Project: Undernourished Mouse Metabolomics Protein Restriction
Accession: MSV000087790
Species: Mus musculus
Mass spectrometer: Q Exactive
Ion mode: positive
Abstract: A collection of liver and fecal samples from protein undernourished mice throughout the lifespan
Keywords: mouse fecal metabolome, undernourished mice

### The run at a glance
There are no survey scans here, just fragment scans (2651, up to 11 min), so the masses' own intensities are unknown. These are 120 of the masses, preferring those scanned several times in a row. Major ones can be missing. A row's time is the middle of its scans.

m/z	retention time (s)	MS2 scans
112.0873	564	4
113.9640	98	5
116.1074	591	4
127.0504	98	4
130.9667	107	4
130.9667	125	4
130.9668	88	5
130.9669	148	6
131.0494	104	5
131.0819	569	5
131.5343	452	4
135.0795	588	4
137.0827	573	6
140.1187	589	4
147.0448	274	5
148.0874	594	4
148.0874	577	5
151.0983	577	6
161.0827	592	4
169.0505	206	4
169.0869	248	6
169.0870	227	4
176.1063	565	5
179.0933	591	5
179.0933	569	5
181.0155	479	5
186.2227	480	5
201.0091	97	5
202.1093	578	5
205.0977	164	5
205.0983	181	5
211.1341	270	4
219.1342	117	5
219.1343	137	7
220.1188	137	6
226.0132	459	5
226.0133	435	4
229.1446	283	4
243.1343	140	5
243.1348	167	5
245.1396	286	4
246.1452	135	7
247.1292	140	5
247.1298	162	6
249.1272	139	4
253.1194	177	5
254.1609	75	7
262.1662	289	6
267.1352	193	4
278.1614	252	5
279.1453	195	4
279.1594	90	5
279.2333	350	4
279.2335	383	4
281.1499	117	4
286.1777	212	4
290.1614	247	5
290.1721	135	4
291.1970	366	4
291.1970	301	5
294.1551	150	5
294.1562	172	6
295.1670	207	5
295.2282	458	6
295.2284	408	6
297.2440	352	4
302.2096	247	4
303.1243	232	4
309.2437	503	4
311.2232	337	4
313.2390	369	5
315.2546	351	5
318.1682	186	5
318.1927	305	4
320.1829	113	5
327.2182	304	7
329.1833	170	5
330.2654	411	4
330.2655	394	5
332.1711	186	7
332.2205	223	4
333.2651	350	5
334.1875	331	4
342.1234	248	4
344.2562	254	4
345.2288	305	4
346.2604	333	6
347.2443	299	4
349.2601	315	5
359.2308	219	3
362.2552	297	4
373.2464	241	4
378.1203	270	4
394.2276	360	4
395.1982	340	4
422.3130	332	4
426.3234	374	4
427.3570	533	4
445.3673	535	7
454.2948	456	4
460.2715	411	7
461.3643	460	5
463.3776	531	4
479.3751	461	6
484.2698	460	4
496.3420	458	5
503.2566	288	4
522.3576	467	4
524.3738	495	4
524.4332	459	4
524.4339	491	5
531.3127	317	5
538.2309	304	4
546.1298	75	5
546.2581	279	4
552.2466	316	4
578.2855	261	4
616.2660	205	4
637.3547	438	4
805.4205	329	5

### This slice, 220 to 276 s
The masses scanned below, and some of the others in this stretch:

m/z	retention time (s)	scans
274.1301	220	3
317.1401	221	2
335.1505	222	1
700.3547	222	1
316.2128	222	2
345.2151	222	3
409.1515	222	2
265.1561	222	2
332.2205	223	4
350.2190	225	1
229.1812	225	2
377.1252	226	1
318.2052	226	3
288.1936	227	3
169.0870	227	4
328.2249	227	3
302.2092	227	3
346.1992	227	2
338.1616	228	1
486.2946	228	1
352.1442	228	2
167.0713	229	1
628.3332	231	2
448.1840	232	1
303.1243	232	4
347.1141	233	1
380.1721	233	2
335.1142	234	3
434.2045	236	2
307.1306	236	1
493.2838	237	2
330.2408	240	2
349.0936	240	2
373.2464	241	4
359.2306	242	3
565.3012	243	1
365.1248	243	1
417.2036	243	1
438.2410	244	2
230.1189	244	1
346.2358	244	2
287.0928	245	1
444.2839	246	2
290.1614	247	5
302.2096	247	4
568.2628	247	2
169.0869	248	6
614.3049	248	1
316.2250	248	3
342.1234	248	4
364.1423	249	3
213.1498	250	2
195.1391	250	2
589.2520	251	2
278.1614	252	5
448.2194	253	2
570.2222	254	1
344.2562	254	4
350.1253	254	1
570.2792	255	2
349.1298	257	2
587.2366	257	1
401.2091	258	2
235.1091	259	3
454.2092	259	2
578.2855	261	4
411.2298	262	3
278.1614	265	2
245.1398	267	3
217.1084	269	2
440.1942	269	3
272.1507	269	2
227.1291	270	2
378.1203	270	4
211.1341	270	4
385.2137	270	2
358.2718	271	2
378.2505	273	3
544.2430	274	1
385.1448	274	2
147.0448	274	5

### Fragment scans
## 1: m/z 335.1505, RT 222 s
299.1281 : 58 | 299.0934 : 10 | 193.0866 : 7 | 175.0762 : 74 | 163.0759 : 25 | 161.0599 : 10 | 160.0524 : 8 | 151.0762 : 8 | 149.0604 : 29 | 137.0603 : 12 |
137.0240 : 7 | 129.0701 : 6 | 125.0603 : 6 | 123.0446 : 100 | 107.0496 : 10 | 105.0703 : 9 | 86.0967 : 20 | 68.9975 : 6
Neutral losses: 2 H2O to 299.1281. By mass alone: 129.0701 C10H9+, 125.0603 C7H9O2+, 123.0446 C7H7O2+, 107.0496 C7H7O+, 105.0703 C8H9+, 86.0967 C5H12N+. No formula scored well. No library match.

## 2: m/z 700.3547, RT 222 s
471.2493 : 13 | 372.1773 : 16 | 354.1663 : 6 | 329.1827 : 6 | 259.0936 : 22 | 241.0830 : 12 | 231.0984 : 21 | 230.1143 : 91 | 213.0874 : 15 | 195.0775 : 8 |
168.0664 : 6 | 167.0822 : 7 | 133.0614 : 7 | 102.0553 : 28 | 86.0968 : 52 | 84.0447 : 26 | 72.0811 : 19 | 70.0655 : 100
Tentatively CCC(C)C(NC(=O)C(CCC(=O)O)NC(=O)C(N)CCC(=O)O)C(=O)NC(C(=O)N1CCCC1C(=O)NC(CC(N)=O)C(=O)O)C(C)C or a related isomer (C30H49N7O12, [M+H]+). (p = 0.54). Likely class: Carboxylic acids and derivatives.
Peak assignments: 70.0655 C4H8N+ | 72.0811 C4H10N+ | 84.0447 C4H6NO+ | 86.0968 C5H12N+ | 102.0553 C4H8NO2+ | 133.0614 C4H9N2O3+ | 167.0822 C8H11N2O2+ | 168.0664 C8H10NO3+ | 195.0775 C9H11N2O3+ | 213.0874 C9H13N2O4+ | 230.1143 C9H16N3O4+ | 231.0984 C9H15N2O5+ | 354.1663 C16H24N3O6+

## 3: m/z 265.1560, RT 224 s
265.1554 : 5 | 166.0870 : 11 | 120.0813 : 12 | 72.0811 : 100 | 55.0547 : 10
[M+H]+ of C14H20N2O3; probably Valylphenylalanine, CC(C)C(N)C(=O)NC(Cc1ccccc1)C(=O)O or a near isomer. (p = 0.77).
Peak assignments: 55.0547 C4H7+ | 72.0811 C4H10N+ (C10H11NO3 lost) | 120.0813 C8H10N+ (C6H11NO3 lost) | 166.0870 C9H12NO2+ (C5H9NO lost) | 265.1554 C14H21N2O3+ (precursor)

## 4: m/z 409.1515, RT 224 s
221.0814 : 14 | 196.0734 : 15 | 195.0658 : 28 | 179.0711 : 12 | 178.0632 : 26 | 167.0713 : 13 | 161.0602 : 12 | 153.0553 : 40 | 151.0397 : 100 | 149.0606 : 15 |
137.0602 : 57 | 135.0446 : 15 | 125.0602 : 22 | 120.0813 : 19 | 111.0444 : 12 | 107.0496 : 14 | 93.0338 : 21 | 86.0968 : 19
Formula only (level 4): C20H24O9, [M+H]+.
Peak assignments: 93.0338 C6H5O+ | 107.0496 C7H7O+ | 111.0444 C6H7O2+ | 125.0602 C7H9O2+ | 135.0446 C8H7O2+ | 137.0602 C8H9O2+ | 149.0606 C9H9O2+ | 151.0397 C8H7O3+ | 153.0553 C8H9O3+ | 161.0602 C10H9O2+ | 167.0713 C9H11O3+ | 178.0632 C10H10O3+• | 179.0711 C10H11O3+ | 195.0658 C10H11O4+ | 196.0734 C10H12O4+• | 221.0814 C12H13O4+ (C8H12O5 lost)

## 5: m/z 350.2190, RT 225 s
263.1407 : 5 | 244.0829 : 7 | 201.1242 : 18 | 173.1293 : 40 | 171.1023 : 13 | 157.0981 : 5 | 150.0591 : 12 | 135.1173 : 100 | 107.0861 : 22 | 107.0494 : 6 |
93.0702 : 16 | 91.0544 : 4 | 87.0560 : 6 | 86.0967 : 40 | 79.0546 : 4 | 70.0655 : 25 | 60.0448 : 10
By mass alone: 173.1293 C8H17N2O2+, 171.1023 C9H15O3+, 135.1173 C10H15+, 107.0861 C8H11+, 93.0702 C7H9+, 87.0560 C3H7N2O+, 86.0967 C5H12N+, 70.0655 C4H8N+, 60.0448 C2H6NO+. No formula scored well. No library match.

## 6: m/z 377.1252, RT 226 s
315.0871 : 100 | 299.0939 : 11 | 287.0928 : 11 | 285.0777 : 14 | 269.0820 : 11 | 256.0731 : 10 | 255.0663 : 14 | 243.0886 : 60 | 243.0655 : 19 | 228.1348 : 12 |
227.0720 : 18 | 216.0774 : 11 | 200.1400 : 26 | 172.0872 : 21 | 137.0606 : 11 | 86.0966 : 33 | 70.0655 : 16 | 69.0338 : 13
By mass alone: 172.0872 C10H10N3+, 86.0966 C5H12N+, 70.0655 C4H8N+, 69.0338 C4H5O+. No formula scored well. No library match.

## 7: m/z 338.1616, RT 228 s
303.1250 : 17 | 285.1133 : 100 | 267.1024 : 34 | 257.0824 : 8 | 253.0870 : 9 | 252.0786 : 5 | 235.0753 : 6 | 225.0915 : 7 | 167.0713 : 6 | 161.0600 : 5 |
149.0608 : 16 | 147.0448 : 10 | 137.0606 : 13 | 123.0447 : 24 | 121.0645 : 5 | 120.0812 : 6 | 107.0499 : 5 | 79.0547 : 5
Ion C17H24NO6+, likely [M+NH4]+ of C17H20O6; structure open. (p = 0.97).
Chance of each structure for C17H20O6 [M+NH4]+: OCc1cc(CO)c(O)c(Cc2cc(CO)cc(CO)c2O)c1 (0.14) | COc1cc(Cc2cc(CO)c(O)c(CO)c2)cc(CO)c1O (in silico) (0.05) | other (0.81)
Peak assignments: 79.0547 C6H7+ | 107.0499 C7H7O+ | 121.0645 C8H9O+ | 123.0447 C7H7O2+ | 137.0606 C8H9O2+ | 147.0448 C9H7O2+ (C8H17NO4 lost) | 149.0608 C9H9O2+ (C8H15NO4 lost) | 161.0600 C10H9O2+ (C7H15NO4 lost) | 167.0713 C9H11O3+ (C8H13NO3 lost) | 225.0915 C15H13O2+ | 235.0753 C16H11O2+ | 253.0870 C16H13O3+ | 257.0824 C15H13O4+ | 267.1024 C17H15O3+ | 285.1133 C17H17O4+ (2 H2O + NH3 lost) | 303.1250 C17H19O5+ (H2O + NH3 lost)

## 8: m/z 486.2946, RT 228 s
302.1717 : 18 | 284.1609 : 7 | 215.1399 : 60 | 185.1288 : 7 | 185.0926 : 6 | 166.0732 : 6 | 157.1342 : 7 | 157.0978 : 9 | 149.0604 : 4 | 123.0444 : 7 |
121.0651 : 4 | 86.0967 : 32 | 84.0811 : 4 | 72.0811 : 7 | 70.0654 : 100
Ion C22H40N5O7+, likely [M+H]+ of C22H39N5O7; structure open. (p = 0.97). Likely class: Polypeptides.
Chance of each structure for C22H39N5O7 [M+H]+: CC(C)CC(NC(=O)C(C)N)C(=O)NC(CO)C(=O)N1CCCC1C(=O)NC(C(=O)O)C(C)C (in silico) (0.06) | CC(C)CC(N)C(=O)NC(C)C(=O)NC(CO)C(=O)N1CCCC1C(=O)NC(C(=O)O)C(C)C (in silico) (0.06) | other (0.88)
Peak assignments: 70.0654 C4H8N+ | 72.0811 C4H10N+ | 84.0811 C5H10N+ | 86.0967 C5H12N+ | 121.0651 C8H9O+ | 123.0444 C7H7O2+ | 149.0604 C9H9O2+ | 157.0978 C7H13N2O2+ | 157.1342 C8H17N2O+ | 166.0732 C6H8N5O+ | 185.0926 C8H13N2O3+ | 185.1288 C9H17N2O2+ | 215.1399 C10H19N2O3+ | 284.1609 C13H22N3O4+ | 302.1717 C13H24N3O5+ (C9H16N2O2 lost)

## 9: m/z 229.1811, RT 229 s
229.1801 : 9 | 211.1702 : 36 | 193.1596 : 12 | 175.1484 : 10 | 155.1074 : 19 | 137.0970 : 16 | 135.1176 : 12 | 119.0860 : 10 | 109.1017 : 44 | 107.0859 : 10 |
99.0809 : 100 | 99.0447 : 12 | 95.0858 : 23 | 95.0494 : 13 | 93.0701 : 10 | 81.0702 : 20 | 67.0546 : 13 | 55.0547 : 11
Ion C13H25O3+, likely [M+H]+ of C13H24O3; structure open. (p = 0.96).
Peak assignments: 55.0547 C4H7+ (C9H18O3 lost) | 67.0546 C5H7+ (C8H18O3 lost) | 81.0702 C6H9+ (C7H16O3 lost) | 93.0701 C7H9+ | 95.0494 C6H7O+ | 95.0858 C7H11+ (C6H14O3 lost) | 99.0447 C5H7O2+ (C8H18O lost) | 99.0809 C6H11O+ (C7H14O2 lost) | 107.0859 C8H11+ | 109.1017 C8H13+ (C5H12O3 lost) | 119.0860 C9H11+ | 135.1176 C10H15+ | 155.1074 C9H15O2+ (C4H10O lost) | 175.1484 C13H19+ (3 H2O lost) | 193.1596 C13H21O+ (2 H2O lost) | 211.1702 C13H23O2+ (H2O lost) | 229.1801 C13H25O3+ (precursor)

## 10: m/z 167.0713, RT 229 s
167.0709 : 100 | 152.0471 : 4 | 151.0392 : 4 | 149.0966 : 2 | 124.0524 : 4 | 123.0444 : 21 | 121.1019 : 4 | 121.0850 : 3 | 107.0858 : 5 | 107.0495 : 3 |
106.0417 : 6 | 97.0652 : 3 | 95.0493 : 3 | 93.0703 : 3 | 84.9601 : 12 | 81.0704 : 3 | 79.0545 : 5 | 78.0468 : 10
Composition C9H11O3+; not identified further. (p = 1.00).
Peak assignments: 78.0468 C6H6+• | 79.0545 C6H7+ (C3H4O3 lost) | 81.0704 C6H9+ (C3H2O3 lost) | 93.0703 C7H9+ (C2H2O3 lost) | 95.0493 C6H7O+ (C3H4O2 lost) | 97.0652 C6H9O+ (C3H2O2 lost) | 106.0417 C7H6O+• | 107.0495 C7H7O+ (C2H4O2 lost) | 123.0444 C7H7O2+ (C2H4O lost) | 124.0524 C7H8O2+• | 151.0392 C8H7O3+ (CH4 lost) | 152.0471 C8H8O3+• | 167.0709 C9H11O3+ (precursor)

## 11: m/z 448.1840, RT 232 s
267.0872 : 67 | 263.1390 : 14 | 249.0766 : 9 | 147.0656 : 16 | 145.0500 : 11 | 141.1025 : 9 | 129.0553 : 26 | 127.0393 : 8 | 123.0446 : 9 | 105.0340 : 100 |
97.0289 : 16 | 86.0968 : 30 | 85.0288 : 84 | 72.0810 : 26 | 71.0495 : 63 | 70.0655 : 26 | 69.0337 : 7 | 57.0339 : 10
Composition C19H30NO11+; not identified further. (p = 0.99). Likely class: Organooxygen compounds.
Peak assignments: 57.0339 C3H5O+ | 69.0337 C4H5O+ | 71.0495 C4H7O+ | 85.0288 C4H5O2+ | 97.0289 C5H5O2+ | 105.0340 C7H5O+ | 123.0446 C7H7O2+ | 127.0393 C6H7O3+ | 129.0553 C6H9O3+ | 145.0500 C6H9O4+ | 147.0656 C6H11O4+ | 267.0872 C13H15O6+ (C6H15NO5 lost)

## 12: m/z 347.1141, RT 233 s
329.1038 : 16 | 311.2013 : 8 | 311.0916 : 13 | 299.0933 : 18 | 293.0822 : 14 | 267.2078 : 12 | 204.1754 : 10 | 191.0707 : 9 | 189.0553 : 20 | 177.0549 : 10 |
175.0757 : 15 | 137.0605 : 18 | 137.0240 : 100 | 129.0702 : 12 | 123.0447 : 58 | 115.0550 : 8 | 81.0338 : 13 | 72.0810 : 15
Ion C18H19O7+, likely [M+H]+ of C18H18O7; structure open. (p = 0.94).
Chance of each structure for C18H18O7 [M+H]+: O=C(c1ccc(O)c(O)c1)C1COC(c2ccc(O)c(O)c2)C1CO (in silico) (0.19) | other (0.81)
Peak assignments: 81.0338 C5H5O+ | 115.0550 C9H7+ | 123.0447 C7H7O2+ | 129.0702 C10H9+ | 137.0240 C7H5O3+ | 137.0605 C8H9O2+ | 175.0757 C11H11O2+ (C7H8O5 lost) | 177.0549 C10H9O3+ (C8H10O4 lost) | 189.0553 C11H9O3+ (C7H10O4 lost) | 191.0707 C11H11O3+ (C7H8O4 lost) | 293.0822 C18H13O4+ (3 H2O lost) | 299.0933 C17H15O5+ (CH4O2 lost) | 311.0916 C18H15O5+ (2 H2O lost) | 329.1038 C18H17O6+ (H2O lost)

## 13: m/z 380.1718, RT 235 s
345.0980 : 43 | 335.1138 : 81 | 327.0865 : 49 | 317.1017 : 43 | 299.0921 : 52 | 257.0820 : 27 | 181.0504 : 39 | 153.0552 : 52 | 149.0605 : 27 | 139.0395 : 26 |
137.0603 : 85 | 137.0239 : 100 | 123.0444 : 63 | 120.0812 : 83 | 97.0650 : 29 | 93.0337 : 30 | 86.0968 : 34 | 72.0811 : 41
Composition C19H26NO7+; not identified further. (p = 0.97).
Peak assignments: 72.0811 C4H10N+ | 86.0968 C5H12N+ | 93.0337 C6H5O+ | 97.0650 C6H9O+ | 120.0812 C8H10N+ | 123.0444 C7H7O2+ | 137.0239 C7H5O3+ | 137.0603 C8H9O2+ | 139.0395 C7H7O3+ | 149.0605 C9H9O2+ | 153.0552 C8H9O3+ | 181.0504 C9H9O4+ (C10H17NO3 lost) | 299.0921 C17H15O5+ | 317.1017 C17H17O6+ | 335.1138 C17H19O7+ (C2H7N lost)

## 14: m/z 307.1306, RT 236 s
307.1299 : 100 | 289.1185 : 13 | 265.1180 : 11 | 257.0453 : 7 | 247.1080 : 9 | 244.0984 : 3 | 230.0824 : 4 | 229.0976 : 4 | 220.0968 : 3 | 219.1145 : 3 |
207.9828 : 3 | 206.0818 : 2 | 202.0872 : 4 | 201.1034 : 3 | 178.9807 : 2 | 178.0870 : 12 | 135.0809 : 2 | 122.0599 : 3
Composition C15H19N2O5+; not identified further. (p = 0.98).
Peak assignments: 122.0599 C7H8NO+ (C8H11NO4 lost) | 135.0809 C9H11O+ (C6H8N2O4 lost) | 178.0870 C10H12NO2+ (C5H7NO3 lost) | 201.1034 C12H13N2O+ (C3H6O4 lost) | 202.0872 C12H12NO2+ (C3H7NO3 lost) | 206.0818 C11H12NO3+ (C4H7NO2 lost) | 219.1145 C12H15N2O2+ (C3H4O3 lost) | 220.0968 C12H14NO3+ (C3H5NO2 lost) | 229.0976 C13H13N2O2+ (C2H6O3 lost) | 230.0824 C13H12NO3+ (C2H7NO2 lost) | 244.0984 C14H14NO3+ (CH5NO2 lost) | 247.1080 C13H15N2O3+ (C2H4O2 lost) | 265.1180 C13H17N2O4+ (C2H2O lost) | 289.1185 C15H17N2O4+ (H2O lost) | 307.1299 C15H19N2O5+ (precursor)

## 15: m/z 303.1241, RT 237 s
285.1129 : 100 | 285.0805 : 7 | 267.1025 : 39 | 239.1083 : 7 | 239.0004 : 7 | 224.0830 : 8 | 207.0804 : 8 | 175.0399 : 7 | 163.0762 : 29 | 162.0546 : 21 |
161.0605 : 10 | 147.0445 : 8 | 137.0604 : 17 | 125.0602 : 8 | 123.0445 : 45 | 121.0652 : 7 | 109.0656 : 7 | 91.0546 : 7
Comes out with scan 7, and the two masses fit one molecule, C17H20O6, as [M+NH4]+ there and [M+H-H2O]+ here. The ion is then C17H19O5+.
Peak assignments: 91.0546 C7H7+ | 109.0656 C7H9O+ (C10H10O4 lost) | 121.0652 C8H9O+ (C9H10O4 lost) | 123.0445 C7H7O2+ (C10H12O3 lost) | 125.0602 C7H9O2+ (C10H10O3 lost) | 137.0604 C8H9O2+ (C9H10O3 lost) | 147.0445 C9H7O2+ (C8H12O3 lost) | 161.0605 C10H9O2+ (C7H10O3 lost) | 163.0762 C10H11O2+ (C7H8O3 lost) | 175.0399 C10H7O3+ (C7H12O2 lost) | 207.0804 C15H11O+ | 239.1083 C16H15O2+ (CH2O2 + H2O lost) | 267.1025 C17H15O3+ (2 H2O lost) | 285.1129 C17H17O4+ (H2O lost)

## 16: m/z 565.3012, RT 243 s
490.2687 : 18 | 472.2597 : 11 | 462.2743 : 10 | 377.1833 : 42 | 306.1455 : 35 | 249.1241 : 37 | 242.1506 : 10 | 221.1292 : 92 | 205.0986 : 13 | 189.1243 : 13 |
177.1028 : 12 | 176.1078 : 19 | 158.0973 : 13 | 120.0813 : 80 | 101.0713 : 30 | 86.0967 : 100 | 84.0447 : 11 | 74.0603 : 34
Ion C26H41N6O8+, likely [M+H]+ of C26H40N6O8; structure open. (p = 0.92). Likely class: Polypeptides.
Peak assignments: 74.0603 C3H8NO+ | 84.0447 C4H6NO+ | 86.0967 C5H12N+ | 101.0713 C4H9N2O+ | 120.0813 C8H10N+ | 158.0973 C11H12N+ | 176.1078 C11H14NO+ | 177.1028 C10H13N2O+ | 189.1243 C8H17N2O3+ | 205.0986 C11H13N2O2+ | 221.1292 C12H17N2O2+ | 242.1506 C11H20N3O3+ | 249.1241 C13H17N2O3+ | 306.1455 C15H20N3O4+ | 377.1833 C18H25N4O5+ (C8H16N2O3 lost) | 472.2597 C24H34N5O5+ (C2H7NO3 lost) | 490.2687 C24H36N5O6+ (C2H5NO2 lost)

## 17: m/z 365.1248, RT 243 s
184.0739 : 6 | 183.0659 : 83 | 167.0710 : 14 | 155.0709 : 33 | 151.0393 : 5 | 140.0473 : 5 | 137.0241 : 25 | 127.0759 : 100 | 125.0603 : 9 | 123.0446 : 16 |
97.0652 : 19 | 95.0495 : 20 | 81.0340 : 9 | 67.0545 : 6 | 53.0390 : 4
Composition C18H21O8+; not identified further. (p = 0.99).
Peak assignments: 53.0390 C4H5+ | 67.0545 C5H7+ | 81.0340 C5H5O+ | 95.0495 C6H7O+ | 97.0652 C6H9O+ | 123.0446 C7H7O2+ | 125.0603 C7H9O2+ | 127.0759 C7H11O2+ | 137.0241 C7H5O3+ | 151.0393 C8H7O3+ | 155.0709 C8H11O3+ | 167.0710 C9H11O3+ (C9H10O5 lost) | 183.0659 C9H11O4+ (C9H10O4 lost)

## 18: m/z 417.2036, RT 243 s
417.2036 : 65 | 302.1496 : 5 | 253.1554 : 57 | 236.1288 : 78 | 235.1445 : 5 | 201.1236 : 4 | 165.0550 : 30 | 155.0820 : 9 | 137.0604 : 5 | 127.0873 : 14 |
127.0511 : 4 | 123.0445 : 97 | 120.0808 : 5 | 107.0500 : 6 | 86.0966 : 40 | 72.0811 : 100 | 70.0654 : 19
Ion C22H29N2O6+, likely [M+H]+ of C22H28N2O6; structure open. (p = 0.98).
Chance of each structure for C22H28N2O6 [M+H]+: O=C(CCc1ccc(O)c(O)c1)NCCCCNC(=O)CCc1ccc(O)c(O)c1 (in silico) (0.20) | O=C(CCc1ccc(O)cc1O)NCCCCNC(=O)CCc1ccc(O)cc1O (0.04) | other (0.76)
Peak assignments: 70.0654 C4H8N+ | 72.0811 C4H10N+ | 86.0966 C5H12N+ | 107.0500 C7H7O+ | 120.0808 C8H10N+ | 123.0445 C7H7O2+ | 127.0511 C5H7N2O2+ | 127.0873 C6H11N2O+ | 137.0604 C8H9O2+ | 155.0820 C7H11N2O2+ | 165.0550 C9H9O3+ | 201.1236 C9H17N2O3+ | 235.1445 C13H19N2O2+ (C9H10O4 lost) | 236.1288 C13H18NO3+ (C9H11NO3 lost) | 253.1554 C13H21N2O3+ (C9H8O3 lost) | 417.2036 C22H29N2O6+ (precursor)

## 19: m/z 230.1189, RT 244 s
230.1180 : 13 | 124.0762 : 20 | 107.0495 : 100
Composition C14H16NO2+; not identified further. (p = 1.00).
Peak assignments: 107.0495 C7H7O+ (C7H9NO lost) | 124.0762 C7H10NO+ (C7H6O lost) | 230.1180 C14H16NO2+ (precursor)

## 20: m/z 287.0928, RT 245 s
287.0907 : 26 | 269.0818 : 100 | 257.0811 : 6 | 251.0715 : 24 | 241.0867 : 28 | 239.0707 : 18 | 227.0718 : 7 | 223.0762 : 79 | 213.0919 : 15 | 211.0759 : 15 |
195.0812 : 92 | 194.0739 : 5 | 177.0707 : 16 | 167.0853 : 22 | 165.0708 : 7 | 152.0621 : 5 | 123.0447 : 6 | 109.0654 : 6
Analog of Hydrangenol (O=C1OC(c2ccc(O)cc2)Cc2cccc(O)c21); mass difference +30.0106, +CH2O. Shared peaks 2, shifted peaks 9. Formula C16H14O5, [M+H]+. Treat the relationship as a lead only.
Peak assignments: 165.0708 C13H9+ (C3H6O5 lost) | 167.0853 C13H11+ (C3H4O5 lost) | 177.0707 C14H9+ (C2H6O5 lost) | 195.0812 C14H11O+ (C2H4O4 lost) | 211.0759 C14H11O2+ (C2H4O3 lost) | 213.0919 C14H13O2+ (C2H2O3 lost) | 223.0762 C15H11O2+ (CH2O2 + H2O lost) | 227.0718 C14H11O3+ (C2H4O2 lost) | 239.0707 C15H11O3+ (CH4O2 lost) | 241.0867 C15H13O3+ (CH2O2 lost) | 251.0715 C16H11O3+ (2 H2O lost) | 269.0818 C16H13O4+ (H2O lost) | 287.0907 C16H15O5+ (precursor)

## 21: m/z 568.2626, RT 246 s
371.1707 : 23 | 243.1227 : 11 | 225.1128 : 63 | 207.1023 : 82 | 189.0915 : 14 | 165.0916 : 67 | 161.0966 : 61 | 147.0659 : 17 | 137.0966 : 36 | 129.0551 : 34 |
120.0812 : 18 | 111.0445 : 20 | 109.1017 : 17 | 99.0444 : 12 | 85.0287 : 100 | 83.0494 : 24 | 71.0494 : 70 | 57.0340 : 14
Ion C24H42NO14+, likely [M+NH4]+ of C24H38O14; structure open. (p = 0.99).
Peak assignments: 57.0340 C3H5O+ | 71.0494 C4H7O+ | 83.0494 C5H7O+ | 85.0287 C4H5O2+ | 99.0444 C5H7O2+ | 109.1017 C8H13+ | 111.0445 C6H7O2+ | 129.0551 C6H9O3+ | 137.0966 C9H13O+ | 147.0659 C6H11O4+ | 161.0966 C11H13O+ | 165.0916 C10H13O2+ | 189.0915 C12H13O2+ | 207.1023 C12H15O3+ | 225.1128 C12H17O4+ | 243.1227 C12H19O5+ | 371.1707 C18H27O8+ (C6H15NO6 lost)

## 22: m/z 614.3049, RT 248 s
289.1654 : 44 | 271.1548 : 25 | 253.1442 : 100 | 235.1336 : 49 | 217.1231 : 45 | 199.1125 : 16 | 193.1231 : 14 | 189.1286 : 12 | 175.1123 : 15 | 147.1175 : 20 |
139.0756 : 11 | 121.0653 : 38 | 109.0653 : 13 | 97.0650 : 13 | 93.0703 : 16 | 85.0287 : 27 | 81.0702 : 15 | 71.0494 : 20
Ion C26H48NO15+, likely [M+NH4]+ of C26H44O15; structure open. (p = 0.97).
Peak assignments: 71.0494 C4H7O+ | 81.0702 C6H9+ | 85.0287 C4H5O2+ | 93.0703 C7H9+ | 97.0650 C6H9O+ | 109.0653 C7H9O+ | 121.0653 C8H9O+ | 139.0756 C8H11O2+ | 147.1175 C11H15+ | 175.1123 C12H15O+ | 189.1286 C13H17O+ | 193.1231 C12H17O2+ | 199.1125 C14H15O+ | 217.1231 C14H17O2+ | 235.1336 C14H19O3+ | 253.1442 C14H21O4+ | 271.1548 C14H23O5+ | 289.1654 C14H25O6+

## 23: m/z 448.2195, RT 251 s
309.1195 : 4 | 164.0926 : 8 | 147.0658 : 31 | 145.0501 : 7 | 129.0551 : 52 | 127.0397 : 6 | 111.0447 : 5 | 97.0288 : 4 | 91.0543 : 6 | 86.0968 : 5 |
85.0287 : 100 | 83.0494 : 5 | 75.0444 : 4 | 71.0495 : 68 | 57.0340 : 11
Composition C20H34NO10+; not identified further. (p = 1.00). Likely class: Organooxygen compounds.
Peak assignments: 57.0340 C3H5O+ | 71.0495 C4H7O+ | 75.0444 C3H7O2+ | 83.0494 C5H7O+ | 85.0287 C4H5O2+ | 91.0543 C7H7+ | 97.0288 C5H5O2+ | 111.0447 C6H7O2+ | 127.0397 C6H7O3+ | 129.0551 C6H9O3+ | 145.0501 C6H9O4+ | 147.0658 C6H11O4+ | 164.0926 C6H14NO4+ | 309.1195 C12H21O9+ (C8H13NO lost)

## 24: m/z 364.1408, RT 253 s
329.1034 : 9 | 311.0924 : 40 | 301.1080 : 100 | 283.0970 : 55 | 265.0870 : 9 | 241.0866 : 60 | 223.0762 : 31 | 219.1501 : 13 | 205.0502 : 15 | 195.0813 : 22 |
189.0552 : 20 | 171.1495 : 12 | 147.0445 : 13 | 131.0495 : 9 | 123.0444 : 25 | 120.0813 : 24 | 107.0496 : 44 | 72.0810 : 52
Composition C18H22NO7+; not identified further. (p = 0.97).
Peak assignments: 107.0496 C7H7O+ | 123.0444 C7H7O2+ | 131.0495 C9H7O+ | 147.0445 C9H7O2+ | 189.0552 C11H9O3+ (C7H13NO4 lost) | 195.0813 C14H11O+ (C4H11NO6 lost) | 205.0502 C11H9O4+ (C7H13NO3 lost) | 223.0762 C15H11O2+ | 241.0866 C15H13O3+ (C3H9NO4 lost) | 265.0870 C17H13O3+ | 283.0970 C17H15O4+ | 301.1080 C17H17O5+ (CH5NO2 lost) | 311.0924 C18H15O5+ (2 H2O + NH3 lost) | 329.1034 C18H17O6+ (H2O + NH3 lost)

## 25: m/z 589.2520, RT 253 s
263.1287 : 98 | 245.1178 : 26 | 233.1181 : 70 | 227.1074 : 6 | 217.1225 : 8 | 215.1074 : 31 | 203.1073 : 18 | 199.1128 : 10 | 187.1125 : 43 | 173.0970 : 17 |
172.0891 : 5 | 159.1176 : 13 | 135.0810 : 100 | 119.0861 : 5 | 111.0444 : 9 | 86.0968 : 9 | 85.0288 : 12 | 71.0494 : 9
Composition C27H41O14+; not identified further. (p = 1.00).
Peak assignments: 71.0494 C4H7O+ | 85.0288 C4H5O2+ | 111.0444 C6H7O2+ | 119.0861 C9H11+ | 135.0810 C9H11O+ | 159.1176 C12H15+ | 173.0970 C12H13O+ | 187.1125 C13H15O+ | 199.1128 C14H15O+ | 203.1073 C13H15O2+ | 215.1074 C14H15O2+ | 217.1225 C14H17O2+ | 227.1074 C15H15O2+ | 233.1181 C14H17O3+ | 245.1178 C15H17O3+ | 263.1287 C15H19O4+

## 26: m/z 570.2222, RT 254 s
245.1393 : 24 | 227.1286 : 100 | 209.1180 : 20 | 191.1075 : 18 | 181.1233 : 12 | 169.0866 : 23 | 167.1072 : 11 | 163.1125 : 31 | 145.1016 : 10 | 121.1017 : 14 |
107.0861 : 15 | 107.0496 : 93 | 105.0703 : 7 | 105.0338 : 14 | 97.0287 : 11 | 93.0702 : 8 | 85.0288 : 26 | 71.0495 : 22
Ranked ion formulas (unconfirmed): C26H36NO13+, score 0.51. If right, neutral C26H32O13, [M+NH4]+. Assuming C26H36NO13+: peaks explained: 245.1393 C12H21O5+, 227.1286 C12H19O4+, 209.1180 C12H17O3+, 191.1075 C12H15O2+, 181.1233 C11H17O2+, 169.0866 C9H13O3+, 167.1072 C10H15O2+, 163.1125 C11H15O+, 145.1016 C11H13+, 121.1017 C9H13+, 107.0861 C8H11+, 107.0496 C7H7O+, 105.0703 C8H9+, 105.0338 C7H5O+, 97.0287 C5H5O2+, 93.0702 C7H9+, 85.0288 C4H5O2+, 71.0495 C4H7O+. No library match.

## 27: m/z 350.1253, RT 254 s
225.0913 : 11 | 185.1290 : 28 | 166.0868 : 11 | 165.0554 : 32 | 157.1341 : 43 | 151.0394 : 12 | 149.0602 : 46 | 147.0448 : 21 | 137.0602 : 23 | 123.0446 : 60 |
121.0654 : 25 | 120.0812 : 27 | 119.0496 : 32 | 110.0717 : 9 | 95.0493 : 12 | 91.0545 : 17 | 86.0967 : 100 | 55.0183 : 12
Composition C17H20NO7+; not identified further. (p = 0.96).
Peak assignments: 55.0183 C3H3O+ | 91.0545 C7H7+ | 95.0493 C6H7O+ | 119.0496 C8H7O+ | 121.0654 C8H9O+ | 123.0446 C7H7O2+ | 137.0602 C8H9O2+ | 147.0448 C9H7O2+ | 149.0602 C9H9O2+ | 151.0394 C8H7O3+ (C9H13NO4 lost) | 165.0554 C9H9O3+ (C8H11NO4 lost) | 166.0868 C9H12NO2+ (C8H8O5 lost) | 225.0913 C15H13O2+ (C2H7NO5 lost)

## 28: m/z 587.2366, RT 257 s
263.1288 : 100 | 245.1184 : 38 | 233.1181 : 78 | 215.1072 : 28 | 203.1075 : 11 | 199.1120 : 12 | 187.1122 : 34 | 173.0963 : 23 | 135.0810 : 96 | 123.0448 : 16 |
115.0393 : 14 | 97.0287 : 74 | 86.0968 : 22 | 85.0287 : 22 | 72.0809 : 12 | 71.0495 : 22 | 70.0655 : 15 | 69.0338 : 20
Neutral losses: C12H20O10 to 263.1288. By mass alone: 135.0810 C9H11O+, 123.0448 C7H7O2+, 115.0393 C5H7O3+, 97.0287 C5H5O2+, 86.0968 C5H12N+, 85.0287 C4H5O2+, 72.0809 C4H10N+, 71.0495 C4H7O+, 70.0655 C4H8N+, 69.0338 C4H5O+. No formula scored well. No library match.

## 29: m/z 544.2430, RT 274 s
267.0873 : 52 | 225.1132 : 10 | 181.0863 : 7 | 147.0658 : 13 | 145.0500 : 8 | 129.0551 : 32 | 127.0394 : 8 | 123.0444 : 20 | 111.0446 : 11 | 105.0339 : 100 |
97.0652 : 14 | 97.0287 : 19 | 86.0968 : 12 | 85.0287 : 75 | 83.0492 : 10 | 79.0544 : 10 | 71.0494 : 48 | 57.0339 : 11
Ion C25H38NO12+, likely [M+NH4]+ of C25H34O12; structure open. (p = 0.78).
Peak assignments: 57.0339 C3H5O+ | 71.0494 C4H7O+ | 79.0544 C6H7+ | 83.0492 C5H7O+ | 85.0287 C4H5O2+ | 97.0287 C5H5O2+ | 97.0652 C6H9O+ | 105.0339 C7H5O+ | 111.0446 C6H7O2+ | 123.0444 C7H7O2+ | 127.0394 C6H7O3+ | 129.0551 C6H9O3+ | 145.0500 C6H9O4+ | 147.0658 C6H11O4+ | 181.0863 C10H13O3+ | 225.1132 C12H17O4+ | 267.0873 C13H15O6+

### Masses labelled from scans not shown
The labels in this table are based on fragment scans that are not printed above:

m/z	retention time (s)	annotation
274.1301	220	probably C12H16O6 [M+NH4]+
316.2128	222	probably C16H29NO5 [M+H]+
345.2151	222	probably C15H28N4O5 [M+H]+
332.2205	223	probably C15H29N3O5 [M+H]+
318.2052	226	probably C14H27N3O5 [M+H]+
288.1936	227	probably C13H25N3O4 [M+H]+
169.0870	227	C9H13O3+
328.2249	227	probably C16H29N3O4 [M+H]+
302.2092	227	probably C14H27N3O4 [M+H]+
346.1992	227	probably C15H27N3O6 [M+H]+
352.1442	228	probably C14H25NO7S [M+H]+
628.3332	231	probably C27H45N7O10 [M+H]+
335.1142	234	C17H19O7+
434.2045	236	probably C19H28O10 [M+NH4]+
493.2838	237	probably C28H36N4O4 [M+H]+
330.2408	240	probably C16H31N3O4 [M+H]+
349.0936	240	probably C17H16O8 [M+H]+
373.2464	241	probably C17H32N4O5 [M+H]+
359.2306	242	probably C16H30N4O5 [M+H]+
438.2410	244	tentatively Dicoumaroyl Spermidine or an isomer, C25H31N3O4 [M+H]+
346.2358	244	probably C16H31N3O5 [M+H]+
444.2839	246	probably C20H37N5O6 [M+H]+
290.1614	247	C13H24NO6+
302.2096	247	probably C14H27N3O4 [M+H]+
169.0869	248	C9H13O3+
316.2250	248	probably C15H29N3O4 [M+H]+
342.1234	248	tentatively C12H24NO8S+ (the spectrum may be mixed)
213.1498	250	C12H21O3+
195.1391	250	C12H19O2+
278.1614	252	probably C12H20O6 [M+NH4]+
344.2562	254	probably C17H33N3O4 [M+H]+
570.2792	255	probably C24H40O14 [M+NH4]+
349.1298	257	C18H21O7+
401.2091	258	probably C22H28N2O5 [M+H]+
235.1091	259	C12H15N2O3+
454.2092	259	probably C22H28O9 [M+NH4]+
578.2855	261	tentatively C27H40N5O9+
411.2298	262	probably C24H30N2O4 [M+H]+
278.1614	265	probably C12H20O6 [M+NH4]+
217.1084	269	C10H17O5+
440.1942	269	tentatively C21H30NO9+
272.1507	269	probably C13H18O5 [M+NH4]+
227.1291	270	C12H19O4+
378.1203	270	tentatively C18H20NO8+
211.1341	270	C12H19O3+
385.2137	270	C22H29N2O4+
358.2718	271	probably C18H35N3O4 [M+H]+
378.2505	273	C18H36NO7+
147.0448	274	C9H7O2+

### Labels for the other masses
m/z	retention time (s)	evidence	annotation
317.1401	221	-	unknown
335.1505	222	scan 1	unknown
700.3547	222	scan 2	tentatively CCC(C)C(NC(=O)C(CCC(=O)O)NC(=O)C(N)CCC(=O)O)C(=O)NC(C(=O)N1CCCC1C(=O)NC(CC(N)=O)C(=O)O)C(C)C or an isomer, C30H49N7O12 [M+H]+
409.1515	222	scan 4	probably C20H24O9 [M+H]+
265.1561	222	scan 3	likely Valylphenylalanine or an isomer, C14H20N2O3 [M+H]+
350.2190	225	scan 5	unknown
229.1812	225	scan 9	probably C13H24O3 [M+H]+
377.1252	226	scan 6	unknown
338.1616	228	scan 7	probably C17H20O6 [M+NH4]+
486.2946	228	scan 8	probably C22H39N5O7 [M+H]+
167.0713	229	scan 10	C9H11O3+
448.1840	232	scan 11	C19H30NO11+
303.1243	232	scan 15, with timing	probably [M+H-H2O]+ of the molecule that gives 338.1616 (C17H20O6)
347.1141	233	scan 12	probably C18H18O7 [M+H]+
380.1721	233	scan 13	C19H26NO7+
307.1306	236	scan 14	C15H19N2O5+
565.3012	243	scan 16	probably C26H40N6O8 [M+H]+
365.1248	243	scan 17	C18H21O8+
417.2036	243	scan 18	probably C22H28N2O6 [M+H]+
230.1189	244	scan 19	C14H16NO2+
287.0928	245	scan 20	probably C16H14O5 [M+H]+
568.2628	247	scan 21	probably C24H38O14 [M+NH4]+
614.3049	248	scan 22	probably C26H44O15 [M+NH4]+
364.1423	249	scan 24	C18H22NO7+
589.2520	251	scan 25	C27H41O14+
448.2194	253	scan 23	C20H34NO10+
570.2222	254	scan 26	unknown
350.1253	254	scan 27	C17H20NO7+
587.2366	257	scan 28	unknown
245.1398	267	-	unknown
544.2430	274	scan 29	probably C25H34O12 [M+NH4]+
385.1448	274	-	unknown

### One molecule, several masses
- At 228 s, 2 masses probably come from one molecule, C17H20O6: 338.1616 [M+NH4]+ and 303.1243 [M+H-H2O]+.